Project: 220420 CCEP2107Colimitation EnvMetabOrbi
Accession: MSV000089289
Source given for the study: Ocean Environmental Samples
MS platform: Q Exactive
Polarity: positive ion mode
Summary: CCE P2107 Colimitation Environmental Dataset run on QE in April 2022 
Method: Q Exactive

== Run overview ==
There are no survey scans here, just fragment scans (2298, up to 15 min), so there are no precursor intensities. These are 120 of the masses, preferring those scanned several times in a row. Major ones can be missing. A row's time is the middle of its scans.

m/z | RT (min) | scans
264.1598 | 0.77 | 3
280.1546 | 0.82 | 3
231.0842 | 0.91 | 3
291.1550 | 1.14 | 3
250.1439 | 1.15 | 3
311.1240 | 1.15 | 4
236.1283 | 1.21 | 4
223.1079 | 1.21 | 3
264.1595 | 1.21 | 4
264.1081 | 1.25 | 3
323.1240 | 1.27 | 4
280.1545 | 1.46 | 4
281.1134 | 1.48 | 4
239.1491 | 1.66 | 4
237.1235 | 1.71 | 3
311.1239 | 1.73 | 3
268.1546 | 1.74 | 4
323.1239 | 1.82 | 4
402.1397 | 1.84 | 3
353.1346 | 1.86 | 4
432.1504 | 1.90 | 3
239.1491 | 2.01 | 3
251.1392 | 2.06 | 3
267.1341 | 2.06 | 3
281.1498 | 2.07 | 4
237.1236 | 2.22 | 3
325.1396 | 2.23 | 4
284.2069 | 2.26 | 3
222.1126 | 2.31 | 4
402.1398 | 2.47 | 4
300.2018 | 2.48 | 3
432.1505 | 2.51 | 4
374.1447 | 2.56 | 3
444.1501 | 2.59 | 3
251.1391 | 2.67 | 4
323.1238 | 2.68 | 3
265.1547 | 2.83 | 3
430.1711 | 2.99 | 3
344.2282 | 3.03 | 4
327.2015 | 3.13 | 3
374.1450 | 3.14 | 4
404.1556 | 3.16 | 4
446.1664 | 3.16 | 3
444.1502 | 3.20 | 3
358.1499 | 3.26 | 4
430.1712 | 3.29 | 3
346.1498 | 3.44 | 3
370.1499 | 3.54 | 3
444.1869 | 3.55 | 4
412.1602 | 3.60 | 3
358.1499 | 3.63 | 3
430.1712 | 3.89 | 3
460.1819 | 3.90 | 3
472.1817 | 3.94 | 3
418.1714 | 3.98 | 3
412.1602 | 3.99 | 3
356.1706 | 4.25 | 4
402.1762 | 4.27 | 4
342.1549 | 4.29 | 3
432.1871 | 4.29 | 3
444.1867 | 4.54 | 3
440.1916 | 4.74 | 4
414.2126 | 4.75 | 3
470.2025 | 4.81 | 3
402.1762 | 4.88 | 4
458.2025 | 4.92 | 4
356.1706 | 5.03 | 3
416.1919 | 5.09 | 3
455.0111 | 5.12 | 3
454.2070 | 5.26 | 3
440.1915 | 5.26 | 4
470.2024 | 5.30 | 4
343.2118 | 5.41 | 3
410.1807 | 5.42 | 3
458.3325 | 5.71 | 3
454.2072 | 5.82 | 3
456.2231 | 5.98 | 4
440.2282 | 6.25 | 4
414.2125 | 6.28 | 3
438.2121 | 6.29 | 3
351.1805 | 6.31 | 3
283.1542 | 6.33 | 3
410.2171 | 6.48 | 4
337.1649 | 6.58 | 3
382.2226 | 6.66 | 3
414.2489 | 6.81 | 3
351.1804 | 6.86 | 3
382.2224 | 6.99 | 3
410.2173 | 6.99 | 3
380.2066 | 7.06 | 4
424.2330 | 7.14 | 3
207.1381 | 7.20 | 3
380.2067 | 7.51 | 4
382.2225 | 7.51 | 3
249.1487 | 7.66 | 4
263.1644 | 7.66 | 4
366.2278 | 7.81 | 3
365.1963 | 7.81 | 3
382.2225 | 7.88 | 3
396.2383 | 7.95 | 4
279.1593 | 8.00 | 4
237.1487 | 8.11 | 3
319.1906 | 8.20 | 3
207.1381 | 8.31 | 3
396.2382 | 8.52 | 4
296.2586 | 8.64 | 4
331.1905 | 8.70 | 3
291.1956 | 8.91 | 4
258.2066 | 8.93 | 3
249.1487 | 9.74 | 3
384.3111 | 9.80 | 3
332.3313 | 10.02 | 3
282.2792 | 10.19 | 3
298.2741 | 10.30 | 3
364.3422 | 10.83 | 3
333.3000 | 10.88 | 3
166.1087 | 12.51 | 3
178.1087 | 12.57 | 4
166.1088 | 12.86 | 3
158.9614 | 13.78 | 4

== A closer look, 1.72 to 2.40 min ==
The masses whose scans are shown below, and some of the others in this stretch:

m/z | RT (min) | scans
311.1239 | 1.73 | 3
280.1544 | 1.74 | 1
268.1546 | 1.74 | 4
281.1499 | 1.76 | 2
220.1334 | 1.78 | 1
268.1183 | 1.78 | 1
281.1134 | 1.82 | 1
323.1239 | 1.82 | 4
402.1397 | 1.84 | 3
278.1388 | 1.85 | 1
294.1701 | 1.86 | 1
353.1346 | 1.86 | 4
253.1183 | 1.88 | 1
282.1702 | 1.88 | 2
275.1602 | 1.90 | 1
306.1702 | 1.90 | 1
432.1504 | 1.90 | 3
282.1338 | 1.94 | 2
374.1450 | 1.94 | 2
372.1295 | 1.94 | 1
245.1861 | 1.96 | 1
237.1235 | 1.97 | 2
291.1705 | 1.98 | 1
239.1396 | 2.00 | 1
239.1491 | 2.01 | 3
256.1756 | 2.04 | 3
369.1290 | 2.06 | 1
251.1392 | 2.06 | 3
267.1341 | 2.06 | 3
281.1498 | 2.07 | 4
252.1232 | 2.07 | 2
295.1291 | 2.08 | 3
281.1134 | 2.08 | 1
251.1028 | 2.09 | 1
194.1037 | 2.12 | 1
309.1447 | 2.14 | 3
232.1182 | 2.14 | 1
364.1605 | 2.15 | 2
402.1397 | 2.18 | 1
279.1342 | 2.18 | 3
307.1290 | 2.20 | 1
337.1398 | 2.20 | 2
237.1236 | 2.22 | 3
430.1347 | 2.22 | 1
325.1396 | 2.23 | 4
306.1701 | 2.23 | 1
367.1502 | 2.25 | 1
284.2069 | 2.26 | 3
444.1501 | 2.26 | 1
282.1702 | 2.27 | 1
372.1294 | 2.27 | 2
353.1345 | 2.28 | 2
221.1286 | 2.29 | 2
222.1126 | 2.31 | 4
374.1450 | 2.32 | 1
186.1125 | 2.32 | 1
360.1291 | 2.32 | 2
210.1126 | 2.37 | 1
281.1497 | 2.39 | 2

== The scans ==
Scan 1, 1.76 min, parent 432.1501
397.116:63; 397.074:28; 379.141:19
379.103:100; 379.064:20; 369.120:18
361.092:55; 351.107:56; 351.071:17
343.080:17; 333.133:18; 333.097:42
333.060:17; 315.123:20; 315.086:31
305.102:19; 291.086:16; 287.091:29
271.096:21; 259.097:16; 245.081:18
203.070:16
Likely formula C18H22O11 ([M+NH4]+, ion C18H26NO11+). Estimated probability 0.96.
Peaks:
  379.103: C18H19O9+
  361.092: C18H17O8+
  351.107: C17H19O8+
  351.071: C16H15O9+
  333.097: C17H17O7+
  333.060: C16H13O8+
  315.086: C17H15O6+
  305.102: C16H17O6+
  291.086: C15H15O6+
  287.091: C16H15O5+
  271.096: C16H15O4+
  259.097: C15H15O4+
  203.070: C12H11O3+

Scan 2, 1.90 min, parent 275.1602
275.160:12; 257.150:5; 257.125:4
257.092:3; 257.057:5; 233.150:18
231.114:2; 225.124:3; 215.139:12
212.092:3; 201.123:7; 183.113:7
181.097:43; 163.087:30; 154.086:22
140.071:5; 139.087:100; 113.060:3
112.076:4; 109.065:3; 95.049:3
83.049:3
The ion is C12H23N2O5+. Estimated probability 0.95.
Peaks:
  275.160: C12H23N2O5+ (precursor)
  257.150: C12H21N2O4+
  233.150: C10H21N2O4+
  215.139: C10H19N2O3+
  201.123: C9H17N2O3+
  183.113: C9H15N2O2+
  181.097: C9H13N2O2+
  163.087: C9H11N2O+
  154.086: C8H12NO2+
  140.071: C7H10NO2+
  139.087: C7H11N2O+
  112.076: C6H10NO+

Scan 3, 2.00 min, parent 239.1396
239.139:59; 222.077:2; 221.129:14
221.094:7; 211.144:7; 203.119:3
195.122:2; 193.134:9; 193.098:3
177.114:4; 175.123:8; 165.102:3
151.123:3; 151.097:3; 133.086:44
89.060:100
Likely formula C12H18N2O3 ([M+H]+, ion C12H19N2O3+). Estimated probability 0.84.
Peaks:
  239.139: C12H19N2O3+ (precursor)
  221.129: C12H17N2O2+
  211.144: C11H19N2O2+
  193.134: C11H17N2O+
  175.123: C11H15N2+
Possible structures for C12H18N2O3 [M+H]+ (probability):
  Secobarbital, C=CCC1(C(C)CCC)C(O)=NC(=O)N=C1O: 0.15
  other: 0.85

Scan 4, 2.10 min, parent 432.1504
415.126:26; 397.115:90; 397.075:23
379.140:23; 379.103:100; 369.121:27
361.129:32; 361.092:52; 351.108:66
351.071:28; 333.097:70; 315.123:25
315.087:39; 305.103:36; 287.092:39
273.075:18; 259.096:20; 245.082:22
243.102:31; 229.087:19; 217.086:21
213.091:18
Likely formula C18H22O11 ([M+NH4]+, ion C18H26NO11+). Estimated probability 0.96.
Peaks:
  379.103: C18H19O9+
  361.092: C18H17O8+
  351.108: C17H19O8+
  351.071: C16H15O9+
  333.097: C17H17O7+
  315.087: C17H15O6+
  305.103: C16H17O6+
  287.092: C16H15O5+
  273.075: C15H13O5+
  243.102: C15H15O3+
  229.087: C14H13O3+
  217.086: C13H13O3+
  213.091: C14H13O2+

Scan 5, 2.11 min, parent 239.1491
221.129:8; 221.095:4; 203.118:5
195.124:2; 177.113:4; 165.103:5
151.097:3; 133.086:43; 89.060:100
Likely pentaethylene glycol, OCCOCCOCCOCCOCCO (C10H22O6, [M+H]+). Estimated probability 0.83.
Peaks:
  89.060: C4H9O2+ (*CCOCCO)
Possible structures for C10H22O6 [M+H]+ (probability):
  pentaethylene glycol, OCCOCCOCCOCCOCCO: 0.83
  other: 0.17

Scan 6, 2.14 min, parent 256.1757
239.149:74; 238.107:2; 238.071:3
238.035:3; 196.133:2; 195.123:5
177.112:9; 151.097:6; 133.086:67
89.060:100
Appears at about the same time as scan 5, and together they fit one molecule, C10H22O6, as [M+H]+ there and [M+NH4]+ here. C10H22O6, seen as [M+NH4]+; assigned to pentaethylene glycol, OCCOCCOCCOCCOCCO. Estimated probability 0.91.
Peaks:
  239.149: C10H23O6+
  195.123: C8H19O5+ (*OCCOCCOCCOCCO)
  177.112: C8H17O4+ (*CCOCCOCCOCCO)
  151.097: C6H15O4+ (*OCCOCCOCCO)
  89.060: C4H9O2+ (*CCOCCO)
Possible structures for C10H22O6 [M+NH4]+ (probability):
  pentaethylene glycol, OCCOCCOCCOCCOCCO: 0.91
  other: 0.09

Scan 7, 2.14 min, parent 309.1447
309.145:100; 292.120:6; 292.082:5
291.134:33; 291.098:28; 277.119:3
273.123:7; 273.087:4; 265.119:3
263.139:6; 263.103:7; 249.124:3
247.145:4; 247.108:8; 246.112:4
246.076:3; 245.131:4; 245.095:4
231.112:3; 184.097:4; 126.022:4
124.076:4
The ion is C15H21N2O5+. Estimated probability 0.99.
Peaks:
  309.145: C15H21N2O5+ (precursor)
  291.134: C15H19N2O4+
  277.119: C14H17N2O4+
  273.123: C15H17N2O3+
  265.119: C13H17N2O4+
  263.139: C14H19N2O3+
  263.103: C13H15N2O4+
  249.124: C13H17N2O3+
  247.145: C14H19N2O2+
  247.108: C13H15N2O3+
  246.112: C14H16NO3+
  246.076: C13H12NO4+
  231.112: C13H15N2O2+
  184.097: C9H14NO3+
  124.076: C7H10NO+

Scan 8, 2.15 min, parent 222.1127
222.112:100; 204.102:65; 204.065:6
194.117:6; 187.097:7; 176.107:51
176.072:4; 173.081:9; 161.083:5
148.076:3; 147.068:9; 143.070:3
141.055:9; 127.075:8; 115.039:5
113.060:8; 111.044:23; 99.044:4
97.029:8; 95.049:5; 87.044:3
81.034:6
The ion is C12H16NO3+. Estimated probability 1.00.
Peaks:
  222.112: C12H16NO3+ (precursor)
  204.102: C12H14NO2+
  194.117: C11H16NO2+
  176.107: C11H14NO+
  148.076: C9H10NO+
  147.068: C9H9NO+•
  143.070: C7H11O3+
  141.055: C7H9O3+
  127.075: C7H11O2+
  115.039: C5H7O3+
  113.060: C6H9O2+
  111.044: C6H7O2+
  99.044: C5H7O2+
  97.029: C5H5O2+
  95.049: C6H7O+
  87.044: C4H7O2+
  81.034: C5H5O+

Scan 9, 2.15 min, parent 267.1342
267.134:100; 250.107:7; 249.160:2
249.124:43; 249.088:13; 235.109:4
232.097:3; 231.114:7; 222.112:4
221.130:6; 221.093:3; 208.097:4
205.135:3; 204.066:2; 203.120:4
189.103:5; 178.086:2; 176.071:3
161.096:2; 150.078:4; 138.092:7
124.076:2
The ion is C13H19N2O4+. Estimated probability 0.95.
Peaks:
  267.134: C13H19N2O4+ (precursor)
  250.107: C13H16NO4+
  249.124: C13H17N2O3+
  235.109: C12H15N2O3+
  232.097: C13H14NO3+
  231.114: C13H15N2O2+
  222.112: C12H16NO3+
  221.093: C11H13N2O3+
  208.097: C11H14NO3+
  205.135: C12H17N2O+
  204.066: C11H10NO3+
  189.103: C11H13N2O+
  178.086: C10H12NO2+
  176.071: C10H10NO2+
  161.096: C11H13O+
  138.092: C8H12NO+
  124.076: C7H10NO+

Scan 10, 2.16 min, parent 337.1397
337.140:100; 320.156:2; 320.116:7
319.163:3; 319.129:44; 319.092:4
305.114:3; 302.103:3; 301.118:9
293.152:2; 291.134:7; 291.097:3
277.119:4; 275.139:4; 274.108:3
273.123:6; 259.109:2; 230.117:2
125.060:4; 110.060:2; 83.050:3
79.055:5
Likely formula C16H20N2O6 ([M+H]+, ion C16H21N2O6+). Estimated probability 0.78.
Peaks:
  337.140: C16H21N2O6+ (precursor)
  319.129: C16H19N2O5+
  305.114: C15H17N2O5+
  302.103: C16H16NO5+
  301.118: C16H17N2O4+
  291.134: C15H19N2O4+
  277.119: C14H17N2O4+
  275.139: C15H19N2O3+
  274.108: C15H16NO4+
  273.123: C15H17N2O3+
  230.117: C14H16NO2+
  125.060: C7H9O2+
  110.060: C6H8NO+
  83.050: C5H7O+
  79.055: C6H7+

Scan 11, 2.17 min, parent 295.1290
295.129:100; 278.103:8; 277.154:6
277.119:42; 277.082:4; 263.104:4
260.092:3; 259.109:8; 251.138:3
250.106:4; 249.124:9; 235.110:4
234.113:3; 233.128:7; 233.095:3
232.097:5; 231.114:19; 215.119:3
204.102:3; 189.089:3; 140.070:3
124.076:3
The ion is C14H19N2O5+. Estimated probability 1.00.
Peaks:
  295.129: C14H19N2O5+ (precursor)
  278.103: C14H16NO5+
  277.119: C14H17N2O4+
  263.104: C13H15N2O4+
  260.092: C14H14NO4+
  259.109: C14H15N2O3+
  249.124: C13H17N2O3+
  234.113: C13H16NO3+
  233.128: C13H17N2O2+
  232.097: C13H14NO3+
  231.114: C13H15N2O2+
  215.119: C13H15N2O+
  204.102: C12H14NO2+
  140.070: C7H10NO2+
  124.076: C7H10NO+

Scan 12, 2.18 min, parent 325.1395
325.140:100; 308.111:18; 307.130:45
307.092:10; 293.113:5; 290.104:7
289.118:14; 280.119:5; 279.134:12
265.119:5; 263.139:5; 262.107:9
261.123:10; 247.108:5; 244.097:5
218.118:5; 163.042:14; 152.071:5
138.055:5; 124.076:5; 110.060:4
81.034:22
The ion is C15H21N2O6+. Estimated probability 0.99.
Peaks:
  325.140: C15H21N2O6+ (precursor)
  307.130: C15H19N2O5+
  293.113: C14H17N2O5+
  280.119: C14H18NO5+
  279.134: C14H19N2O4+
  265.119: C13H17N2O4+
  263.139: C14H19N2O3+
  262.107: C14H16NO4+
  261.123: C14H17N2O3+
  247.108: C13H15N2O3+
  244.097: C14H14NO3+
  218.118: C13H16NO2+
  152.071: C8H10NO2+
  138.055: C7H8NO2+
  124.076: C7H10NO+
  110.060: C6H8NO+
  81.034: C5H5O+

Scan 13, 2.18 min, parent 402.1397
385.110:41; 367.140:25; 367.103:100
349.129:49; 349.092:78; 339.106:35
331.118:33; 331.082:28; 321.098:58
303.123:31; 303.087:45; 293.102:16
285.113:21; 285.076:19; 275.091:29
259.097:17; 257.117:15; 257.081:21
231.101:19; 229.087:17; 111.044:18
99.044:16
Likely formula C17H20O10 ([M+NH4]+, ion C17H24NO10+). Estimated probability 0.93.
Peaks:
  367.103: C17H19O9+
  349.092: C17H17O8+
  331.082: C17H15O7+
  321.098: C16H17O7+
  303.087: C16H15O6+
  293.102: C15H17O6+
  285.076: C16H13O5+
  275.091: C15H15O5+
  259.097: C15H15O4+
  257.117: C16H17O3+
  257.081: C15H13O4+
  231.101: C14H15O3+
  229.087: C14H13O3+
  111.044: C6H7O2+
  99.044: C5H7O2+

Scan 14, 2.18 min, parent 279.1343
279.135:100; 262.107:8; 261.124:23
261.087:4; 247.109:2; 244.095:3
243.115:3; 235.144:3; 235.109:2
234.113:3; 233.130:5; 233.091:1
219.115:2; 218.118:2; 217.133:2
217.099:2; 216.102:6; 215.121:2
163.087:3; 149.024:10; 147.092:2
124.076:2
The ion is C14H19N2O4+. Estimated probability 0.95.
Peaks:
  279.135: C14H19N2O4+ (precursor)
  262.107: C14H16NO4+
  261.124: C14H17N2O3+
  235.144: C13H19N2O2+
  235.109: C12H15N2O3+
  234.113: C13H16NO3+
  233.130: C13H17N2O2+
  233.091: C12H13N2O3+
  218.118: C13H16NO2+
  217.133: C13H17N2O+
  216.102: C13H14NO2+
  163.087: C9H11N2O+
  149.024: C8H5O3+
  147.092: C9H11N2+
  124.076: C7H10NO+

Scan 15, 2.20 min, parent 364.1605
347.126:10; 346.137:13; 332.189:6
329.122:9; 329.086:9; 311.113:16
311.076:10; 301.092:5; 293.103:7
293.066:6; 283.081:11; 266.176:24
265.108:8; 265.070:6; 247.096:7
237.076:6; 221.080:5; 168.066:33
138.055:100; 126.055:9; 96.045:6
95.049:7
The ion is C15H26NO9+. Estimated probability 0.91.
Peaks:
  311.113: C15H19O7+
  301.092: C13H17O8+
  293.103: C15H17O6+
  283.081: C13H15O7+
  247.096: C14H15O4+
  237.076: C12H13O5+
  168.066: C8H10NO3+
  138.055: C7H8NO2+
  126.055: C6H8NO2+
  96.045: C5H6NO+
  95.049: C6H7O+

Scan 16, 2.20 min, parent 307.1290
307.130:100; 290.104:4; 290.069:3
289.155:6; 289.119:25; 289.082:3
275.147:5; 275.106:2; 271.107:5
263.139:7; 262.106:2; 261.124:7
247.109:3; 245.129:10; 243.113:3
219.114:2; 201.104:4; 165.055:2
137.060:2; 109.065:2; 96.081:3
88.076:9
The ion is C15H19N2O5+. Estimated probability 0.99.
Peaks:
  307.130: C15H19N2O5+ (precursor)
  289.119: C15H17N2O4+
  271.107: C15H15N2O3+
  263.139: C14H19N2O3+
  261.124: C14H17N2O3+
  245.129: C14H17N2O2+
  243.113: C14H15N2O2+
  219.114: C12H15N2O2+
  165.055: C9H9O3+
  137.060: C8H9O2+
  109.065: C7H9O+
  96.081: C6H10N+
  88.076: C4H10NO+

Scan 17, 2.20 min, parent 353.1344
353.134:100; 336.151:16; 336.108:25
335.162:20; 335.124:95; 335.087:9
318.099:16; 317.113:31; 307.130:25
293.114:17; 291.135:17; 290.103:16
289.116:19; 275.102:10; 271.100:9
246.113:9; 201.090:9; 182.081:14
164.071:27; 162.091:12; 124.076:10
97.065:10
Best ion formula, uncertain: C16H21N2O7+. Estimated probability 0.60.
Peaks:
  353.134: C16H21N2O7+ (precursor)
  336.108: C16H18NO7+
  335.124: C16H19N2O6+
  317.113: C16H17N2O5+
  307.130: C15H19N2O5+
  293.114: C14H17N2O5+
  291.135: C15H19N2O4+
  290.103: C15H16NO5+
  289.116: C12H19NO7+•
  246.113: C14H16NO3+
  182.081: C9H12NO3+
  164.071: C9H10NO2+
  162.091: C10H12NO+
  124.076: C7H10NO+
  97.065: C6H9O+

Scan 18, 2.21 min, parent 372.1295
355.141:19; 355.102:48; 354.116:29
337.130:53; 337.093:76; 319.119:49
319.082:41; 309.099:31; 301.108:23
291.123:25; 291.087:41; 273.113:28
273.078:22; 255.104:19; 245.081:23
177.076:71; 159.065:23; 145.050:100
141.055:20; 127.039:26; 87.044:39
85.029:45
The ion is C16H22NO9+. Estimated probability 1.00.
Peaks:
  319.082: C16H15O7+
  291.087: C15H15O6+
  245.081: C14H13O4+
  177.076: C7H13O5+
  159.065: C7H11O4+
  145.050: C6H9O4+
  141.055: C7H9O3+
  127.039: C6H7O3+
  87.044: C4H7O2+
  85.029: C4H5O2+

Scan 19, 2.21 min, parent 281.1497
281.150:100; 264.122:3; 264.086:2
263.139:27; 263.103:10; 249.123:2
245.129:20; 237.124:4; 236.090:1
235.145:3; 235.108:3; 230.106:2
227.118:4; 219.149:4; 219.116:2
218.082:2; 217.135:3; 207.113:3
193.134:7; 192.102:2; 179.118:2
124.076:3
The ion is C14H21N2O4+. Estimated probability 0.97.
Peaks:
  281.150: C14H21N2O4+ (precursor)
  263.139: C14H19N2O3+
  245.129: C14H17N2O2+
  237.124: C12H17N2O3+
  235.145: C13H19N2O2+
  235.108: C12H15N2O3+
  227.118: C14H15N2O+
  219.149: C13H19N2O+
  218.082: C12H12NO3+
  207.113: C11H15N2O2+
  193.134: C11H17N2O+
  192.102: C11H14NO2+
  179.118: C10H15N2O+
  124.076: C7H10NO+

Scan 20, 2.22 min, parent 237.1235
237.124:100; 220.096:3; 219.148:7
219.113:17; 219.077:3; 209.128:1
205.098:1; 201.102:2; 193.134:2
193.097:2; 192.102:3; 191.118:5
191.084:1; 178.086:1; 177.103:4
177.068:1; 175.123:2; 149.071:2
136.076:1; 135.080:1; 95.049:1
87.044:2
The ion is C12H17N2O3+. Estimated probability 1.00.
Peaks:
  237.124: C12H17N2O3+ (precursor)
  220.096: C12H14NO3+
  219.113: C12H15N2O2+
  209.128: C11H17N2O2+
  205.098: C11H13N2O2+
  201.102: C12H13N2O+
  193.134: C11H17N2O+
  193.097: C10H13N2O2+
  192.102: C11H14NO2+
  191.118: C11H15N2O+
  178.086: C10H12NO2+
  177.103: C10H13N2O+
  175.123: C11H15N2+
  149.071: C8H9N2O+
  136.076: C8H10NO+
  95.049: C6H7O+
  87.044: C4H7O2+

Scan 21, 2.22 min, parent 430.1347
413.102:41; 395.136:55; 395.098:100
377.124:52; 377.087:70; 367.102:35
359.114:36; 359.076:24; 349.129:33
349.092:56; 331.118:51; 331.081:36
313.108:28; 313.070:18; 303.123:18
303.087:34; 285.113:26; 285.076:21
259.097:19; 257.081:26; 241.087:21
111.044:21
Likely formula C18H20O11 ([M+NH4]+, ion C18H24NO11+). Estimated probability 0.95.
Peaks:
  395.098: C18H19O10+
  377.087: C18H17O9+
  367.102: C17H19O9+
  359.076: C18H15O8+
  349.092: C17H17O8+
  331.081: C17H15O7+
  313.070: C17H13O6+
  303.123: C17H19O5+
  303.087: C16H15O6+
  285.113: C17H17O4+
  285.076: C16H13O5+
  259.097: C15H15O4+
  257.081: C15H13O4+
  241.087: C15H13O3+
  111.044: C6H7O2+

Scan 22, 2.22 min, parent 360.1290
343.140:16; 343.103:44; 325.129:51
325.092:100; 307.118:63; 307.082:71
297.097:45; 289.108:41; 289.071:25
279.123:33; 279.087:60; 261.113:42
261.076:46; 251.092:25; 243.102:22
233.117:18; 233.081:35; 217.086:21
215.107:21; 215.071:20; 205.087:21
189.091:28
Likely formula C15H18O9 ([M+NH4]+, ion C15H22NO9+). Estimated probability 0.99.
Peaks:
  343.103: C15H19O9+
  325.092: C15H17O8+
  307.082: C15H15O7+
  297.097: C14H17O7+
  289.071: C15H13O6+
  279.087: C14H15O6+
  261.076: C14H13O5+
  251.092: C13H15O5+
  233.117: C14H17O3+
  233.081: C13H13O4+
  217.086: C13H13O3+
  215.107: C14H15O2+
  215.071: C13H11O3+
  205.087: C12H13O3+
  189.091: C12H13O2+

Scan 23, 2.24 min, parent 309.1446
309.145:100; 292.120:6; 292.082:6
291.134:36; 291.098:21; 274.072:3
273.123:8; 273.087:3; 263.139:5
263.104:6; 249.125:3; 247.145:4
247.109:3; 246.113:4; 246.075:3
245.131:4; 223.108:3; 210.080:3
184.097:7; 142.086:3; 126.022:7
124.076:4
The ion is C15H21N2O5+. Estimated probability 0.99.
Peaks:
  309.145: C15H21N2O5+ (precursor)
  291.134: C15H19N2O4+
  273.123: C15H17N2O3+
  263.139: C14H19N2O3+
  263.104: C13H15N2O4+
  247.145: C14H19N2O2+
  246.113: C14H16NO3+
  223.108: C11H15N2O3+
  184.097: C9H14NO3+
  142.086: C7H12NO2+
  124.076: C7H10NO+

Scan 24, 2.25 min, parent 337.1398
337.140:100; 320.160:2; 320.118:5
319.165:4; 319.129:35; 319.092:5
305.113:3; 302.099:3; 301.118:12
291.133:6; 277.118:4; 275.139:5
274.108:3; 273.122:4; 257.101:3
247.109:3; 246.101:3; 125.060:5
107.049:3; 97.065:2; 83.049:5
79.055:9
Likely formula C16H20N2O6 ([M+H]+, ion C16H21N2O6+). Estimated probability 0.77.
Peaks:
  337.140: C16H21N2O6+ (precursor)
  319.129: C16H19N2O5+
  305.113: C15H17N2O5+
  301.118: C16H17N2O4+
  291.133: C15H19N2O4+
  277.118: C14H17N2O4+
  275.139: C15H19N2O3+
  274.108: C15H16NO4+
  257.101: C12H17O6+
  125.060: C7H9O2+
  107.049: C7H7O+
  97.065: C6H9O+
  83.049: C5H7O+
  79.055: C6H7+

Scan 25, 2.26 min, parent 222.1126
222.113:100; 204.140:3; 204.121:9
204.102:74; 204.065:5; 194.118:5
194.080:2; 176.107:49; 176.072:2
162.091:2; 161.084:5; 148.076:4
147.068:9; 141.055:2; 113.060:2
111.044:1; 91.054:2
The ion is C12H16NO3+. Estimated probability 1.00.
Peaks:
  222.113: C12H16NO3+ (precursor)
  204.102: C12H14NO2+
  194.118: C11H16NO2+
  176.107: C11H14NO+
  148.076: C9H10NO+
  147.068: C9H9NO+•

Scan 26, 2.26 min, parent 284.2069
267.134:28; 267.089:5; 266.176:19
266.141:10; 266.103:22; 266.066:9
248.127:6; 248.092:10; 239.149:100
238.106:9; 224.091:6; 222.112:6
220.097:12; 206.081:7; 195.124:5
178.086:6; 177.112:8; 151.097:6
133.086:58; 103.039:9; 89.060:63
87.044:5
Likely formula C12H26O6 ([M+NH4]+, ion C12H30NO6+). Estimated probability 0.90. Likely class: Organooxygen compounds.
Peaks:
  239.149: C10H23O6+
  195.124: C8H19O5+
  151.097: C6H15O4+
  103.039: C4H7O3+
  89.060: C4H9O2+
  87.044: C4H7O2+
Possible structures for C12H26O6 [M+NH4]+ (probability):
  3,6,9,12,15-Pentaoxaheptadecan-1-ol, CCOCCOCCOCCOCCOCCO: 0.41
  other: 0.59

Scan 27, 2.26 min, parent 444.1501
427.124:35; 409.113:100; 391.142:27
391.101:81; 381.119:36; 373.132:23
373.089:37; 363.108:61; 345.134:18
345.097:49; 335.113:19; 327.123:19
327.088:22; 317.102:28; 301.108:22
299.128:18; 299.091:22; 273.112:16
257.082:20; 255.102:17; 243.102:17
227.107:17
Likely formula C19H22O11 ([M+NH4]+, ion C19H26NO11+). Estimated probability 0.98.
Peaks:
  427.124: C19H23O11+
  409.113: C19H21O10+
  381.119: C18H21O9+
  363.108: C18H19O8+
  345.097: C18H17O7+
  335.113: C17H19O7+
  317.102: C17H17O6+
  301.108: C17H17O5+
  299.128: C18H19O4+
  299.091: C17H15O5+
  273.112: C16H17O4+
  255.102: C16H15O3+
  243.102: C15H15O3+
  227.107: C15H15O2+

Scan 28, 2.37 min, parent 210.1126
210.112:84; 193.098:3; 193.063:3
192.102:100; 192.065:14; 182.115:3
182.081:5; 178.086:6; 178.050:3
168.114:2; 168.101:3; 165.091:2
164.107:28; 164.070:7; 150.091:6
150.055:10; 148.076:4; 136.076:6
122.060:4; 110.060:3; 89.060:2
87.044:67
Likely formula C11H15NO3 ([M+H]+, ion C11H16NO3+). Estimated probability 0.85.
Peaks:
  210.112: C11H16NO3+ (precursor)
  192.102: C11H14NO2+
  182.081: C9H12NO3+
  178.086: C10H12NO2+
  164.107: C10H14NO+
  164.070: C9H10NO2+
  150.091: C9H12NO+
  150.055: C8H8NO2+
  136.076: C8H10NO+
  87.044: C4H7O2+

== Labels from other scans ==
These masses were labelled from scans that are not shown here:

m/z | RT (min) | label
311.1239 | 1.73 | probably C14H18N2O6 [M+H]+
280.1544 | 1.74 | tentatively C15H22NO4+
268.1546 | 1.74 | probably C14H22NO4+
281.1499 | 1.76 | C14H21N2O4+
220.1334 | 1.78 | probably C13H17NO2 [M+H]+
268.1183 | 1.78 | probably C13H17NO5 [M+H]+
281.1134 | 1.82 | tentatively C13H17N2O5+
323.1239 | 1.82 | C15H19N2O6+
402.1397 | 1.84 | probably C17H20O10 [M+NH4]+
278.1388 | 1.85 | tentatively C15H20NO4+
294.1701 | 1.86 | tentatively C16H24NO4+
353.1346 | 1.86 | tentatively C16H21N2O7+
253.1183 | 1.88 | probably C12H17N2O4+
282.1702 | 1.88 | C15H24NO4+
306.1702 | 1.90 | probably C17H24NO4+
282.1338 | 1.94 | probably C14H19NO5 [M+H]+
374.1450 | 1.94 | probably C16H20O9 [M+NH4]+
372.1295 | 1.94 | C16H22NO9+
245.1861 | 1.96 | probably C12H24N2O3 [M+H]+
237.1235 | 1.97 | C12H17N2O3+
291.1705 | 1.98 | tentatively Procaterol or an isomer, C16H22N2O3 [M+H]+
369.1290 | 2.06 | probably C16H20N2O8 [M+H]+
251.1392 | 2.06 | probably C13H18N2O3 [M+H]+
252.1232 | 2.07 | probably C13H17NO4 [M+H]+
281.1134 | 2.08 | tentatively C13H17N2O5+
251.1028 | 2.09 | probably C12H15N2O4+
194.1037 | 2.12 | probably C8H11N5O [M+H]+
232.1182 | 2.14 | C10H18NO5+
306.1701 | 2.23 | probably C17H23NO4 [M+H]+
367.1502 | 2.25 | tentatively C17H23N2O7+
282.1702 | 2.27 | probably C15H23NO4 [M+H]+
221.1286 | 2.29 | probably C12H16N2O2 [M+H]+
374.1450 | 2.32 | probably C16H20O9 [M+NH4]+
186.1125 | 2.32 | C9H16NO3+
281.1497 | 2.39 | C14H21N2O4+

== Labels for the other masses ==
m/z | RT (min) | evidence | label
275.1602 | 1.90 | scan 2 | C12H23N2O5+
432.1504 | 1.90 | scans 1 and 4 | probably C18H22O11 [M+NH4]+
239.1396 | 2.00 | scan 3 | probably C12H18N2O3 [M+H]+
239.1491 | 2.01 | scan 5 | likely pentaethylene glycol, C10H22O6 [M+H]+, usually a lab contaminant
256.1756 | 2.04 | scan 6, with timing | probably [M+NH4]+ of the molecule that gives 239.1491 (likely pentaethylene glycol), usually a lab contaminant
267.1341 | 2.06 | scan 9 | C13H19N2O4+
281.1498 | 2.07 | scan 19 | C14H21N2O4+
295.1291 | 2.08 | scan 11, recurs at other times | C14H19N2O5+ (perhaps background, or a peak's tail)
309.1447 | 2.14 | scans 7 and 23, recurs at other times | C15H21N2O5+ (perhaps background, or a peak's tail)
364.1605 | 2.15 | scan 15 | C15H26NO9+
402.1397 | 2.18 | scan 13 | probably C17H20O10 [M+NH4]+
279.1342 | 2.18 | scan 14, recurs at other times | C14H19N2O4+ (perhaps background, or a peak's tail)
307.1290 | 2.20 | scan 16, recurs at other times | C15H19N2O5+ (perhaps background, or a peak's tail)
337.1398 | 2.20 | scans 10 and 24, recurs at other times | probably C16H20N2O6 [M+H]+ (perhaps background, or a peak's tail)
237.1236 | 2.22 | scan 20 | C12H17N2O3+
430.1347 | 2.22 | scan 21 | probably C18H20O11 [M+NH4]+
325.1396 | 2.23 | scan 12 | C15H21N2O6+
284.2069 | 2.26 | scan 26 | probably C12H26O6 [M+NH4]+
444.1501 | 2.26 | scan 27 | probably C19H22O11 [M+NH4]+
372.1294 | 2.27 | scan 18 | C16H22NO9+
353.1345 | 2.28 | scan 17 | tentatively C16H21N2O7+
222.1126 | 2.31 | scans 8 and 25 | C12H16NO3+
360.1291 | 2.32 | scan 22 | probably C15H18O9 [M+NH4]+
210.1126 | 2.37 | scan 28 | probably C11H15NO3 [M+H]+

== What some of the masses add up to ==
- At 2.01 min, 2 masses probably come from one molecule, likely pentaethylene glycol (C10H22O6), usually a lab contaminant: 239.1491 [M+H]+ and 256.1756 [M+NH4]+.